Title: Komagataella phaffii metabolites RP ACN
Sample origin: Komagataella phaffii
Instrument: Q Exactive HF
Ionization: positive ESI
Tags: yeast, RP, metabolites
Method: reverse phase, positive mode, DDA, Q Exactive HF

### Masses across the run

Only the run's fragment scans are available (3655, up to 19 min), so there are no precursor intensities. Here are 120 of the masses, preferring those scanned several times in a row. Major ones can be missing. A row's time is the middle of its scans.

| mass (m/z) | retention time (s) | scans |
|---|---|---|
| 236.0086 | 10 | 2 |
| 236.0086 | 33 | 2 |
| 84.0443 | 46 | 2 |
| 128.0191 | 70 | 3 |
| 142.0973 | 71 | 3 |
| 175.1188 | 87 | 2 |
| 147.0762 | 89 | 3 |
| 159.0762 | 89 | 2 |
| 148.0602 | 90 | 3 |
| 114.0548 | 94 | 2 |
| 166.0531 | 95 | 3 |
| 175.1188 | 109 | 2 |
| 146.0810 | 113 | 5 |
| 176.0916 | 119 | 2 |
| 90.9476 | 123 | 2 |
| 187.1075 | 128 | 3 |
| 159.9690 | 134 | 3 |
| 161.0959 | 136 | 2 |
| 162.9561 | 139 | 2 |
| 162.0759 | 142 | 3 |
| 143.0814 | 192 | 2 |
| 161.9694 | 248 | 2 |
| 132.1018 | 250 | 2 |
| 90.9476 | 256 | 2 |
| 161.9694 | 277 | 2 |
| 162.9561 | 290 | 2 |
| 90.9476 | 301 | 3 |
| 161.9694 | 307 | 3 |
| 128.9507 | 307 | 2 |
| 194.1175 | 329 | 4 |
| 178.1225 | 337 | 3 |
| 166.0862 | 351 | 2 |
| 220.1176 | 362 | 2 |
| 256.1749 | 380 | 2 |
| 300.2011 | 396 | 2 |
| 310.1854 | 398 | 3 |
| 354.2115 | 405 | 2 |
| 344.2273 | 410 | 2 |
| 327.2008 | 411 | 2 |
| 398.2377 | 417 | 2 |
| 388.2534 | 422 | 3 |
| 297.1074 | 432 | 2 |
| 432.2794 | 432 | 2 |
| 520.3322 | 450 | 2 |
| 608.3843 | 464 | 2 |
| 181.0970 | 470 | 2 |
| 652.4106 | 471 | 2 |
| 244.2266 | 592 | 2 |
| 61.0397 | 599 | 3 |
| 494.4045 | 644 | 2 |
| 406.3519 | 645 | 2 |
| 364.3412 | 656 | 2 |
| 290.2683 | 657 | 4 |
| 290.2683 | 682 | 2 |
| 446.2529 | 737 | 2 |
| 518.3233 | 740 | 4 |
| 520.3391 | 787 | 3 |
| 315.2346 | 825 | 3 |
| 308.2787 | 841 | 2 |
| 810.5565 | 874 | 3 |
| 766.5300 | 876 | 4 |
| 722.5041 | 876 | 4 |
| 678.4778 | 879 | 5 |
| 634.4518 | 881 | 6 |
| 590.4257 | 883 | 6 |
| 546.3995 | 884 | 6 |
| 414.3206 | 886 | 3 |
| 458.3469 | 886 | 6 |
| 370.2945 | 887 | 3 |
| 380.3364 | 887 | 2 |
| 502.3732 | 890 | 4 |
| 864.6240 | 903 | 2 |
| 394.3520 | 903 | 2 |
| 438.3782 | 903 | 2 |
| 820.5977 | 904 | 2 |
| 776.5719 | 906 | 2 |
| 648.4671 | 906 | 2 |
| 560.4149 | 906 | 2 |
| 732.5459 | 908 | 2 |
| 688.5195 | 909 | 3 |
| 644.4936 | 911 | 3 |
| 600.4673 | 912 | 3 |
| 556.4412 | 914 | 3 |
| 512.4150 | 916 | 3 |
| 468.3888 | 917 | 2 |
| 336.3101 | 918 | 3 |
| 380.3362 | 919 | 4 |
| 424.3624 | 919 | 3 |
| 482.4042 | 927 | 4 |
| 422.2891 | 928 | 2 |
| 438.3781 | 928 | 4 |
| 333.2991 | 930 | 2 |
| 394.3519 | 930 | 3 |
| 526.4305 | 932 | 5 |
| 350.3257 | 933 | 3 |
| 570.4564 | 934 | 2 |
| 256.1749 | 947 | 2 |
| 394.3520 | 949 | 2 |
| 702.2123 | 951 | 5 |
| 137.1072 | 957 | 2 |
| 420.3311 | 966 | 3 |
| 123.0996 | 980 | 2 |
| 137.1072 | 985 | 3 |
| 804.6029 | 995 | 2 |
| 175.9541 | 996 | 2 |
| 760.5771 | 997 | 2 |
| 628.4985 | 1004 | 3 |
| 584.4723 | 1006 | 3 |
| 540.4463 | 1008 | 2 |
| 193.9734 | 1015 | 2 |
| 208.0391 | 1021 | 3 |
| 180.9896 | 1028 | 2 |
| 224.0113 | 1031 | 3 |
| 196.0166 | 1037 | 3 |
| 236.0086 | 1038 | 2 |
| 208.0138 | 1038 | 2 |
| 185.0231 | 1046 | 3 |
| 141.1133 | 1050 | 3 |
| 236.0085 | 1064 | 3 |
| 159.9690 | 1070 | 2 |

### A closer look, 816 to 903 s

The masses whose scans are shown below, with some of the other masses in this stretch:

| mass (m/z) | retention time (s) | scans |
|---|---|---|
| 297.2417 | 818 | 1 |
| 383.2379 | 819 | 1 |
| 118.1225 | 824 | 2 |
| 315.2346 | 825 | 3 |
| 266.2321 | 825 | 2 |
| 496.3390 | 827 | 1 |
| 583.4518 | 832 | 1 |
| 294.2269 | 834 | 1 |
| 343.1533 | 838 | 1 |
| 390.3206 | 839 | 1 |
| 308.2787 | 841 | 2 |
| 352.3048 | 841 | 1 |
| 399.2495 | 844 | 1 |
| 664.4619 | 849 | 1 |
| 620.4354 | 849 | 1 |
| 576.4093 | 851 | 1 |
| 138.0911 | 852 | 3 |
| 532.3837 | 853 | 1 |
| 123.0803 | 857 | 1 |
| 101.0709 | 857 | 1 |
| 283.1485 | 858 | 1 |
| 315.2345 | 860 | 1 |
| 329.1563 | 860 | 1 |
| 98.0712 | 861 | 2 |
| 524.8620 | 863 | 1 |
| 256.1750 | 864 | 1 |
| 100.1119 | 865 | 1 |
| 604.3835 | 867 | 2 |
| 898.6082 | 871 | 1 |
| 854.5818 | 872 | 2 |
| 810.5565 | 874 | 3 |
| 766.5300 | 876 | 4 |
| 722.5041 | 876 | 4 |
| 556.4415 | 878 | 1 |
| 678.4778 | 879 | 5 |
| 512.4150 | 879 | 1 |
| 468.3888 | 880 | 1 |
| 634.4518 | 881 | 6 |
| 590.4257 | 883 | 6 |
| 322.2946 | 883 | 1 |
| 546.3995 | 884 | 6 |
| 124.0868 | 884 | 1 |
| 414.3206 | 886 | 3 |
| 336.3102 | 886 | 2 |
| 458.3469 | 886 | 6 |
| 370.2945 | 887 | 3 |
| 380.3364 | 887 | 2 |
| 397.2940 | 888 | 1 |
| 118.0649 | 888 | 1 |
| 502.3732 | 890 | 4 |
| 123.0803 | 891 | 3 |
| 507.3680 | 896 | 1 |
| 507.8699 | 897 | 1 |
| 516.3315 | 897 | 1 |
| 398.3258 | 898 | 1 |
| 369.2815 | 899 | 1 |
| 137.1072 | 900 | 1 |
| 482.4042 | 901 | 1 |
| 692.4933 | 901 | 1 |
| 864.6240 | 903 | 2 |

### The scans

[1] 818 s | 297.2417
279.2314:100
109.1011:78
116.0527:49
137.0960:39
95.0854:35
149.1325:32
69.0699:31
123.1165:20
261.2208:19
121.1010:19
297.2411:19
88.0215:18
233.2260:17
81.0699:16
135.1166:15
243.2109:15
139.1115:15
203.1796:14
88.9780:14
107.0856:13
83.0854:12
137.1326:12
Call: Ion formula C18H33O3+; adduct and structure open. Estimated probability 1.00.
Assigned peaks: 297.2411 = precursor; 279.2314 = C18H31O2+ (loss of H2O); 261.2208 = C18H29O+ (loss of 2 H2O); 243.2109 = C18H27+ (loss of 3 H2O); 233.2260 = C17H29+ (loss of CH2O2 + H2O); 203.1796 = C15H23+; 149.1325 = C11H17+ (loss of C7H16O3); 139.1115 = C9H15O+ (loss of C9H18O2); 137.1326 = C10H17+ (loss of C8H16O3); 137.0960 = C9H13O+ (loss of C9H20O2); 135.1166 = C10H15+ (loss of C8H18O3); 123.1165 = C9H15+ (loss of C9H18O3); 121.1010 = C9H13+ (loss of C9H20O3); 109.1011 = C8H13+ (loss of C10H20O3); 107.0856 = C8H11+ (loss of C10H22O3); 95.0854 = C7H11+; 83.0854 = C6H11+; 81.0699 = C6H9+; 69.0699 = C5H9+

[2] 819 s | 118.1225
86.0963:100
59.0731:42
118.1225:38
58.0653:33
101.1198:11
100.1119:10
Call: Ion formula C6H16NO+; adduct and structure open. Estimated probability 1.00.
Assigned peaks: 118.1225 = precursor; 100.1119 = C6H14N+ (loss of H2O); 86.0963 = C5H12N+ (loss of CH4O); 58.0653 = C3H8N+ (loss of C3H8O)
Structure candidates for C6H15NO [M+H]+, most likely first: N,N-diethylethanamine oxide, CC[N+]([O-])(CC)CC, p=0.11; other, p=0.89

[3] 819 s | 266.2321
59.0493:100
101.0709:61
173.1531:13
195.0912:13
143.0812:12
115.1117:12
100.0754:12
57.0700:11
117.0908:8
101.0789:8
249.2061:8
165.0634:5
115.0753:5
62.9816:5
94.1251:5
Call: Ion C13H32NO4+, likely [M+NH4]+ of C13H28O4; structure open. Estimated probability 0.98.
Assigned peaks: 249.2061 = C13H29O4+ (loss of NH3); 173.1531 = C10H21O2+; 117.0908 = C6H13O2+; 115.1117 = C7H15O+; 115.0753 = C6H11O2+; 59.0493 = C3H7O+; 57.0700 = C4H9+
Structure candidates for C13H28O4 [M+NH4]+, most likely first: 3-[3-(3-butoxypropoxy)propoxy]propan-1-ol, CCCCOCCCOCCCOCCCO, p=0.47; Tri(propylene glycol) butyl ether, CCCCOCC(C)OCC(C)OCC(C)O, p=0.14; 2-[2-(2-butoxypropoxy)propoxy]propan-1-ol, CCCCOC(C)COC(C)COC(C)CO, p=0.05; other, p=0.34

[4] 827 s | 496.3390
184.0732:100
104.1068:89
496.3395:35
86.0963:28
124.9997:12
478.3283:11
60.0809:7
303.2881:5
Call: [M+H]+ of LPC 16:0, C24H50NO7P (rule-based lipid annotation).
Assigned peaks: 496.3395 = precursor; 478.3283 = C24H49NO6P+ (loss of H2O); 303.2881 = C18H39O3+ (loss of C6H12NO4P); 184.0732 = C5H15NO4P+; 124.9997 = C2H6O4P+; 104.1068 = C5H14NO+; 86.0963 = C5H12N+; 60.0809 = C3H10N+

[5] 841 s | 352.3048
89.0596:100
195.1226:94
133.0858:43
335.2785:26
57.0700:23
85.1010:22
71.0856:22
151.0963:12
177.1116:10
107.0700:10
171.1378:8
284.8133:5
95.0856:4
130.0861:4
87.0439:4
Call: Ion C18H42NO5+, likely [M+NH4]+ of C18H38O5; structure open. Estimated probability 0.96.
Assigned peaks: 335.2785 = C18H39O5+ (loss of NH3); 195.1226 = C8H19O5+ (loss of C10H23N); 171.1378 = C10H19O2+; 151.0963 = C6H15O4+; 107.0700 = C4H11O3+; 95.0856 = C7H11+; 87.0439 = C4H7O2+; 85.1010 = C6H13+; 71.0856 = C5H11+; 57.0700 = C4H9+
Structure candidates for C18H38O5 [M+NH4]+, most likely first: 2-[2-[2-(2-decoxyethoxy)ethoxy]ethoxy]ethanol, CCCCCCCCCCOCCOCCOCCOCCO, p=0.37; 2-[2-[2-[2-(8-methylnonoxy)ethoxy]ethoxy]ethoxy]ethanol, CC(C)CCCCCCCOCCOCCOCCOCCO, p=0.05; other, p=0.58

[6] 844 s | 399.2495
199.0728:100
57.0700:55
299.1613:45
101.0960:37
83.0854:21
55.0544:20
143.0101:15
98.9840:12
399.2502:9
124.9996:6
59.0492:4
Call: Tri(butoxyethyl)phosphate, CCCCOCCOP(=O)(OCCOCCCC)OCCOCCCC; C18H39O7P, [M+H]+. No standard was run. Estimated probability 0.97. Likely class: Organic phosphoric acids and derivatives.
Assigned peaks: 399.2502 = precursor; 299.1613 = C12H28O6P+ (piece *OP(=O)(OCCOCCCC)OCCOCCCC); 199.0728 = C6H16O5P+; 143.0101 = C2H8O5P+; 124.9996 = C2H6O4P+; 101.0960 = C6H13O+ (piece *CCOCCCC); 98.9840 = H4O4P+; 83.0854 = C6H11+; 59.0492 = C3H7O+; 57.0700 = C4H9+ (piece *CCCC); 55.0544 = C4H7+
Structure candidates for C18H39O7P [M+H]+, most likely first: Tri(butoxyethyl)phosphate, CCCCOCCOP(=O)(OCCOCCCC)OCCOCCCC, p=0.97; other, p=0.03

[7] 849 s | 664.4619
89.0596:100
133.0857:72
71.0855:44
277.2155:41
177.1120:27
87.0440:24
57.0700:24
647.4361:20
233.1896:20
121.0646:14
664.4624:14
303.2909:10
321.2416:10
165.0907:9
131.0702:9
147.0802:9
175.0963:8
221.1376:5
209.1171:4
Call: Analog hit: Nonoxynol-9 | CCCCCCCCCc1ccc(OCCOCCOCCOCCOCCOCCOCCOCCOCCO)cc1 | [M+NH4]+ | delta +30.0106 | +CH2O. Formula C34H62O11, [M+NH4]+. The formula is firmer than the structure.
Assigned peaks: 664.4624 = precursor; 647.4361 = C34H63O11+ (loss of NH3); 321.2416 = C20H33O3+; 277.2155 = C18H29O2+; 221.1376 = C10H21O5+; 209.1171 = C12H17O3+; 177.1120 = C8H17O4+; 175.0963 = C8H15O4+; 165.0907 = C10H13O2+; 147.0802 = C10H11O+; 133.0857 = C6H13O3+; 131.0702 = C6H11O3+; 121.0646 = C8H9O+; 89.0596 = C4H9O2+; 87.0440 = C4H7O2+; 71.0855 = C5H11+; 57.0700 = C4H9+

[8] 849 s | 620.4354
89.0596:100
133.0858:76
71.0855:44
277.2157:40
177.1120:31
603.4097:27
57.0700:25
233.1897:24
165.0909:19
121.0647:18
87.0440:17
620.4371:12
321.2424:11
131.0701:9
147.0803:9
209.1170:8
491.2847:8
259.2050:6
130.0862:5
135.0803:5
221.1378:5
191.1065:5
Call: Ion formula C32H62NO10+; adduct and structure open. Estimated probability 1.00.
Assigned peaks: 620.4371 = precursor; 603.4097 = C32H59O10+ (loss of NH3); 491.2847 = C24H43O10+ (loss of C8H19N); 321.2424 = C20H33O3+; 277.2157 = C18H29O2+; 259.2050 = C18H27O+; 233.1897 = C16H25O+; 221.1378 = C10H21O5+; 209.1170 = C12H17O3+; 191.1065 = C12H15O2+; 177.1120 = C8H17O4+; 165.0909 = C10H13O2+; 147.0803 = C10H11O+; 135.0803 = C9H11O+; 133.0858 = C6H13O3+; 131.0701 = C6H11O3+; 121.0647 = C8H9O+; 89.0596 = C4H9O2+; 87.0440 = C4H7O2+; 71.0855 = C5H11+; 57.0700 = C4H9+

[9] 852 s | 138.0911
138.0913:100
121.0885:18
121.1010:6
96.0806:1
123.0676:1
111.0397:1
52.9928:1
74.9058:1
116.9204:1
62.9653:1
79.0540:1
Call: Ion formula C8H12NO+; adduct and structure open. Estimated probability 1.00.
Assigned peaks: 138.0913 = precursor; 121.0885 = C8H11N+•; 96.0806 = C6H10N+ (loss of C2H2O); 79.0540 = C6H7+ (loss of C2H5NO)
Structure candidates for C8H12NO [M]+, most likely first: 1-hydroxy-3,4,5-trimethylpyridin-1-ium, Cc1c[n+](O)cc(C)c1C, p=0.24; 1-hydroxy-2,4,6-trimethylpyridin-1-ium, Cc1cc(C)[n+](O)c(C)c1, p=0.08; 1-hydroxy-2,3,4-trimethylpyridin-1-ium, Cc1cc[n+](O)c(C)c1C, p=0.05; 1-hydroxy-2,4,5-trimethylpyridin-1-ium, Cc1cc(C)[n+](O)cc1C, p=0.04; other, p=0.59

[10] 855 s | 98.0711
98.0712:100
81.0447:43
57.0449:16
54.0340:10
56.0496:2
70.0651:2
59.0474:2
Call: Ion formula C4H8N3+; adduct and structure open. Estimated probability 1.00.
Assigned peaks: 98.0712 = precursor; 81.0447 = C4H5N2+ (loss of NH3); 57.0449 = C2H5N2+ (loss of C2H3N); 56.0496 = C3H6N+ (loss of CH2N2); 54.0340 = C3H4N+ (loss of CH4N2)

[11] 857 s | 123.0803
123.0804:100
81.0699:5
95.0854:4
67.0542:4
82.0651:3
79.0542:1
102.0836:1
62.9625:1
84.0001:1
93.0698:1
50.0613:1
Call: Ion C8H11O+, likely [M+H]+ of C8H10O; structure open. Estimated probability 0.94. Likely class: Phenols.
Assigned peaks: 123.0804 = precursor; 95.0854 = C7H11+ (loss of CO); 93.0698 = C7H9+ (loss of CH2O); 81.0699 = C6H9+ (loss of C2H2O); 79.0542 = C6H7+ (loss of C2H4O); 67.0542 = C5H7+ (loss of C3H4O)
Structure candidates for C8H10O [M+H]+, most likely first: 3,4-Xylenol, Cc1ccc(O)cc1C, p=0.08; 2,6-Xylenol, Cc1cccc(C)c1O, p=0.06; 4-Ethylphenol, CCc1ccc(O)cc1, p=0.05; 2,4-dimethylphenol, Cc1ccc(O)c(C)c1, p=0.04; 2,3-dimethylphenol, Cc1cccc(O)c1C, p=0.04; other, p=0.73

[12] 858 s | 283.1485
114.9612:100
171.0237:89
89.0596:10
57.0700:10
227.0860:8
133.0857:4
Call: Ion C12H28O3PS+, likely [M+H]+ of C12H27O3PS; structure open. Estimated probability 0.97.
Assigned peaks: 227.0860 = C8H20O3PS+ (loss of C4H8); 171.0237 = C4H12O3PS+ (loss of C8H16); 114.9612 = H4O3PS+ (loss of C12H24); 57.0700 = C4H9+
Structure candidates for C12H27O3PS [M+H]+, most likely first: CCCCOP(=S)(OCCCC)OCCCC, p=0.12; 1-[butoxy(butylsulfanyl)phosphoryl]oxybutane, CCCCOP(=O)(OCCCC)SCCCC, p=0.10; CC(C)COP(=O)(OCC(C)C)SCC(C)C, p=0.05; other, p=0.73

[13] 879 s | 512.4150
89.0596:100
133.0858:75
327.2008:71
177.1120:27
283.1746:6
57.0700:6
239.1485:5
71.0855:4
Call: Level 3: related to the [M+NH4]+ ion of Polidocanol, CCCCCCCCCCCCOCCOCCOCCOCCOCCOCCOCCOCCOCCO, with -C4H8O2 (-88.0524 Da). Formula C26H54O8, [M+NH4]+. Treat the relationship as a lead only.
Assigned peaks: 327.2008 = C14H31O8+ (loss of C12H27N); 283.1746 = C12H27O7+; 239.1485 = C10H23O6+; 177.1120 = C8H17O4+; 133.0858 = C6H13O3+; 89.0596 = C4H9O2+; 71.0855 = C5H11+; 57.0700 = C4H9+

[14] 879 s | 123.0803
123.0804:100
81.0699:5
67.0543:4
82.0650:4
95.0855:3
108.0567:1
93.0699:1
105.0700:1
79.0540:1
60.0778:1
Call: Ion formula C8H11O+; adduct and structure open. Estimated probability 1.00. Likely class: Phenols. Possibly formed in the source.
Assigned peaks: 123.0804 = precursor; 108.0567 = C7H8O+•; 105.0700 = C8H9+ (loss of H2O); 95.0855 = C7H11+ (loss of CO); 93.0699 = C7H9+ (loss of CH2O); 81.0699 = C6H9+ (loss of C2H2O); 79.0540 = C6H7+ (loss of C2H4O); 67.0543 = C5H7+ (loss of C3H4O)

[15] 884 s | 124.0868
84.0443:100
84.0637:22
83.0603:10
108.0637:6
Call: Ion formula probably C6H10N3+. This scan alone may not settle the call. Some main peaks are unassigned, so the spectrum may be mixed.

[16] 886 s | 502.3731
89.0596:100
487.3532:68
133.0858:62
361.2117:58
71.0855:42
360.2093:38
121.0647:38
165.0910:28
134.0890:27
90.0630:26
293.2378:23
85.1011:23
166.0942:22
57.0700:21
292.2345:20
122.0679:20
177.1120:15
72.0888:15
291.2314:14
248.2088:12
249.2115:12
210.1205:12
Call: Tentatively CCCCCCCCCc1ccc(OCCOCCOCCOCCOCCOCCO)cc1 or a related isomer (C27H48O7, [M+NH4]+).

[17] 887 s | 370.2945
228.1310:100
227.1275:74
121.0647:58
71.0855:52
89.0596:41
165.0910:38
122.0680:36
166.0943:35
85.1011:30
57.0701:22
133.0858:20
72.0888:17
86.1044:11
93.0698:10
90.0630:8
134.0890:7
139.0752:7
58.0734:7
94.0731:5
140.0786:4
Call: Ion C21H40NO4+, likely [M+NH4]+ of C21H36O4; structure open. Estimated probability 0.99.
Assigned peaks: 227.1275 = C12H19O4+ (loss of C9H21N); 165.0910 = C10H13O2+; 139.0752 = C8H11O2+; 121.0647 = C8H9O+; 93.0698 = C7H9+; 85.1011 = C6H13+; 71.0855 = C5H11+; 57.0701 = C4H9+

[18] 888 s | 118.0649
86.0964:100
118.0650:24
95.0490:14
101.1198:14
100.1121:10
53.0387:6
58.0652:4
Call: Ion formula C8H8N+; adduct and structure open. Some main peaks are unassigned, so the spectrum may be mixed.

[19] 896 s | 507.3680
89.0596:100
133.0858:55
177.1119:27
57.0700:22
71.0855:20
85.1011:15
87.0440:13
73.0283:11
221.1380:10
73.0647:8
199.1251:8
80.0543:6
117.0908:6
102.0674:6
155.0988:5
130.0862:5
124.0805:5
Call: Formula candidates: C30H51O6+ 0.67. If C30H51O6+: assigned product ions: 117.0908 C6H13O2+, 87.0440 C4H7O2+, 85.1011 C6H13+, 73.0647 C4H9O+, 73.0283 C3H5O2+, 71.0855 C5H11+, 57.0700 C4H9+.

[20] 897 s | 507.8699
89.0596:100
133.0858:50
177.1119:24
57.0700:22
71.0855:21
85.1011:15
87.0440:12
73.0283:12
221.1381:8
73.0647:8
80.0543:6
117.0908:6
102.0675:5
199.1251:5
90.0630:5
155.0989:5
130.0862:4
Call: Fragments with one fitting formula: 133.0858 C6H13O3+, 117.0908 C6H13O2+, 89.0596 C4H9O2+, 87.0440 C4H7O2+, 85.1011 C6H13+, 73.0647 C4H9O+, 73.0283 C3H5O2+, 71.0855 C5H11+, 57.0700 C4H9+.

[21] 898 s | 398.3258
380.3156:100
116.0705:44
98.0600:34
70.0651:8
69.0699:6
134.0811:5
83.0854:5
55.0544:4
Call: Level 3: related to the [M+H]+ ion of 3-hydroxyheptadecanoyl proline, CCCCCCCCCCCCCCC(O)CC(=O)N1CCCC1C(=O)O, with +CH2 (+14.0157 Da). Likely C23H43NO4, observed as [M+H]+. The link is tentative.
Assigned peaks: 380.3156 = C23H42NO3+ (loss of H2O); 116.0705 = C5H10NO2+; 83.0854 = C6H11+; 70.0651 = C4H8N+; 69.0699 = C5H9+; 55.0544 = C4H7+

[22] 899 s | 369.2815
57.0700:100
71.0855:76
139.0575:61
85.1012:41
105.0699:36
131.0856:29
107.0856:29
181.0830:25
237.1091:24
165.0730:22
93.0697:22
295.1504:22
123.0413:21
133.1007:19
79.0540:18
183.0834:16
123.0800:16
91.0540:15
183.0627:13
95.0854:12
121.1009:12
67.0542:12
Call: Fragments with one fitting formula: 133.1007 C10H13+, 131.0856 C10H11+, 123.0800 C8H11O+, 121.1009 C9H13+, 107.0856 C8H11+, 105.0699 C8H9+, 95.0854 C7H11+, 93.0697 C7H9+, 91.0540 C7H7+, 85.1012 C6H13+, 79.0540 C6H7+, 71.0855 C5H11+, 67.0542 C5H7+, 57.0700 C4H9+.

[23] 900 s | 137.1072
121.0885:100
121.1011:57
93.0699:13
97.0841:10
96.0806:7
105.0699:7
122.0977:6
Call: Ion formula C8H13N2+; adduct and structure open. Estimated probability 1.00.
Assigned peaks: 121.0885 = C8H11N+•; 96.0806 = C6H10N+ (loss of C2H3N); 93.0699 = C7H9+ (loss of CH4N2)
Structure candidates for C8H13N2 [M]+, most likely first: 2,4,6-trimethylpyridin-1-ium-1-amine, Cc1cc(C)[n+](N)c(C)c1, p=0.07; Cc1ccc(C)[n+](N)c1C (in silico), p=0.04; other, p=0.89

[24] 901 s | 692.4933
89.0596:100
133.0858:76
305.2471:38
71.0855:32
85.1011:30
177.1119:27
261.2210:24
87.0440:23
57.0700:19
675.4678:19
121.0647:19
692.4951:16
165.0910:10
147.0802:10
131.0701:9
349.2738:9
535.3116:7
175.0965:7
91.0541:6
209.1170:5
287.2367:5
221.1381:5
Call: Level 3: related to the [M+NH4]+ ion of Nonoxynol-9, CCCCCCCCCc1ccc(OCCOCCOCCOCCOCCOCCOCCOCCOCCO)cc1, with +C3H6O (+58.0419 Da). Formula C36H66O11, [M+NH4]+. The scaffold is a hypothesis.
Assigned peaks: 692.4951 = precursor; 675.4678 = C36H67O11+ (loss of NH3); 349.2738 = C22H37O3+; 305.2471 = C20H33O2+; 221.1381 = C10H21O5+; 209.1170 = C12H17O3+; 177.1119 = C8H17O4+; 175.0965 = C8H15O4+; 165.0910 = C10H13O2+; 147.0802 = C10H11O+; 133.0858 = C6H13O3+; 131.0701 = C6H11O3+; 121.0647 = C8H9O+; 91.0541 = C7H7+; 89.0596 = C4H9O2+; 87.0440 = C4H7O2+; 85.1011 = C6H13+; 71.0855 = C5H11+; 57.0700 = C4H9+

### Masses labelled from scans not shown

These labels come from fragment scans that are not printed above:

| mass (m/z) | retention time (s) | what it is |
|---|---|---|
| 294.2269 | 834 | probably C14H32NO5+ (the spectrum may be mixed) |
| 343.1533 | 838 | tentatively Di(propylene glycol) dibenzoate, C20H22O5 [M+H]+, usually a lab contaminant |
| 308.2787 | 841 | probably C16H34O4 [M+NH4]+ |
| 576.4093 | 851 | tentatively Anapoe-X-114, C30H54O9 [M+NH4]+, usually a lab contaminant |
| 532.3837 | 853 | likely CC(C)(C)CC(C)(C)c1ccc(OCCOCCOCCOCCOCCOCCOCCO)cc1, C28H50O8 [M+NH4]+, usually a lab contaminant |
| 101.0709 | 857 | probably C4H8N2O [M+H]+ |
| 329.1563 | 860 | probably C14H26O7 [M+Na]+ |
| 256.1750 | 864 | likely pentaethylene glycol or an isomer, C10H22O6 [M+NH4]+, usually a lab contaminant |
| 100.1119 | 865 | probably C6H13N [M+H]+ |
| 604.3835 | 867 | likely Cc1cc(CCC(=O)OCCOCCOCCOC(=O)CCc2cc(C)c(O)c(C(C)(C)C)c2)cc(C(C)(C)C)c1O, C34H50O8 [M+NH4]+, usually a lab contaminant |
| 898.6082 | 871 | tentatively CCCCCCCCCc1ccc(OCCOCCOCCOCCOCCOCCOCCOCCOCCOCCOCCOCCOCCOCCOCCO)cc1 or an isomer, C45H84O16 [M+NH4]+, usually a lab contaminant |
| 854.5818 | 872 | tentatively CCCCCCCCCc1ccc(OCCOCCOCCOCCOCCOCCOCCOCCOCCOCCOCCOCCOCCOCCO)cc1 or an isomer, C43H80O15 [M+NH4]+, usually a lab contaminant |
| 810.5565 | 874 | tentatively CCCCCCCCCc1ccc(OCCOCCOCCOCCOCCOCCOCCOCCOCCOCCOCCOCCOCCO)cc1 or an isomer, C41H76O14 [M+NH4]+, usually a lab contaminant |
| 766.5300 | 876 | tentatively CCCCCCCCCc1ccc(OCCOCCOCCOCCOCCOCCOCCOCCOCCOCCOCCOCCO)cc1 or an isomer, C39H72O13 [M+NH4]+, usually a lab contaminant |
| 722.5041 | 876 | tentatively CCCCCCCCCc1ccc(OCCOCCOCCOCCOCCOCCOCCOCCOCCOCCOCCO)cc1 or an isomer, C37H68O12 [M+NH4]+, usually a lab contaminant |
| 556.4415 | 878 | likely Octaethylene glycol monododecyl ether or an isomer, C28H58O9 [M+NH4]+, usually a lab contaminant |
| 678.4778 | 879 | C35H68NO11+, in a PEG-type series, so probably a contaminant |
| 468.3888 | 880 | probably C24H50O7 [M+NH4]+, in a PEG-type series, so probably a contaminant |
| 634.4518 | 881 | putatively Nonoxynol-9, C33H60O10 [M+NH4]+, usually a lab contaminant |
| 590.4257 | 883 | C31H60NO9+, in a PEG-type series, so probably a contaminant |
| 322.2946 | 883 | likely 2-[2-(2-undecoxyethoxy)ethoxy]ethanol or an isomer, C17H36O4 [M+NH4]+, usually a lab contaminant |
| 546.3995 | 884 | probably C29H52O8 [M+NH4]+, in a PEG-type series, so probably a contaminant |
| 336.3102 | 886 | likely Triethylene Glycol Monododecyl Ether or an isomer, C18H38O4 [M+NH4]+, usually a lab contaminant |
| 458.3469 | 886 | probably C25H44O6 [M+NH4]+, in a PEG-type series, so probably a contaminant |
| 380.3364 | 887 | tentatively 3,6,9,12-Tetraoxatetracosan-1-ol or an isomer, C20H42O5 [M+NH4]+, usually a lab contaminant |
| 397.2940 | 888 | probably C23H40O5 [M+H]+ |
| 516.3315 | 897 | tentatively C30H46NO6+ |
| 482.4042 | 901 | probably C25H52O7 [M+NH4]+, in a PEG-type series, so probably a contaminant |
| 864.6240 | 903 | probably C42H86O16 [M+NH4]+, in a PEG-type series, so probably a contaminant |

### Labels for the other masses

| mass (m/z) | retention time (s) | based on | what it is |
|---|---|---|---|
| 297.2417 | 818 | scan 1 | C18H33O3+ |
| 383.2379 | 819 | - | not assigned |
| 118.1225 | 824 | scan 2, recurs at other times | C6H16NO+ (perhaps background, or a peak's tail) |
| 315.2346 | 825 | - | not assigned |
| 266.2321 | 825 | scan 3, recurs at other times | probably C13H28O4 [M+NH4]+ (perhaps background, or a peak's tail) |
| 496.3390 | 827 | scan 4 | LPC 16:0, C24H50NO7P [M+H]+ |
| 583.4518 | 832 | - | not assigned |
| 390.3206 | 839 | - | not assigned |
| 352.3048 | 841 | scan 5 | probably C18H38O5 [M+NH4]+ |
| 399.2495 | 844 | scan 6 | Tri(butoxyethyl)phosphate, C18H39O7P [M+H]+, usually a lab contaminant |
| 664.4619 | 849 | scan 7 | probably C34H62O11 [M+NH4]+, in a PEG-type series, so probably a contaminant |
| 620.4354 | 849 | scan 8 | C32H62NO10+, in a PEG-type series, so probably a contaminant |
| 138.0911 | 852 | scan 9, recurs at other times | C8H12NO+ (perhaps background, or a peak's tail) |
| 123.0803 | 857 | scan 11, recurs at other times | probably C8H10O [M+H]+ (perhaps background, or a peak's tail) |
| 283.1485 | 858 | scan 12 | probably C12H27O3PS [M+H]+ |
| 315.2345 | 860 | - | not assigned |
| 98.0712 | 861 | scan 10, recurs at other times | C4H8N3+ (perhaps background, or a peak's tail) |
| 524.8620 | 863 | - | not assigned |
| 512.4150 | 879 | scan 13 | probably C26H54O8 [M+NH4]+, in a PEG-type series, so probably a contaminant |
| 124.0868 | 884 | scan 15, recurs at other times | tentatively C6H10N3+ (the spectrum may be mixed) (perhaps background, or a peak's tail) |
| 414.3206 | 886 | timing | probably [M+NH4]+ of the molecule that gives 397.2940 (C23H40O5) |
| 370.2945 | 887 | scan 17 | probably C21H36O4 [M+NH4]+, in a PEG-type series, so probably a contaminant |
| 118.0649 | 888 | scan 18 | probably C8H8N+ (the spectrum may be mixed) |
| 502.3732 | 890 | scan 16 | tentatively CCCCCCCCCc1ccc(OCCOCCOCCOCCOCCOCCO)cc1 or an isomer, C27H48O7 [M+NH4]+, usually a lab contaminant |
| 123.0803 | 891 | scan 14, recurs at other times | C8H11O+ (perhaps background, or a peak's tail) |
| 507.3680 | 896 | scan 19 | not assigned |
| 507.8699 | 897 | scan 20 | not assigned |
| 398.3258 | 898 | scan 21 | probably C23H43NO4 [M+H]+ |
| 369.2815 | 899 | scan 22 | not assigned |
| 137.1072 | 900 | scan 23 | C8H13N2+ |
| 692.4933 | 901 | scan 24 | probably C36H66O11 [M+NH4]+, in a PEG-type series, so probably a contaminant |

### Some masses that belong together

- At 888 s, 2 masses probably come from one molecule, C23H40O5: 397.2940 [M+H]+ and 414.3206 [M+NH4]+.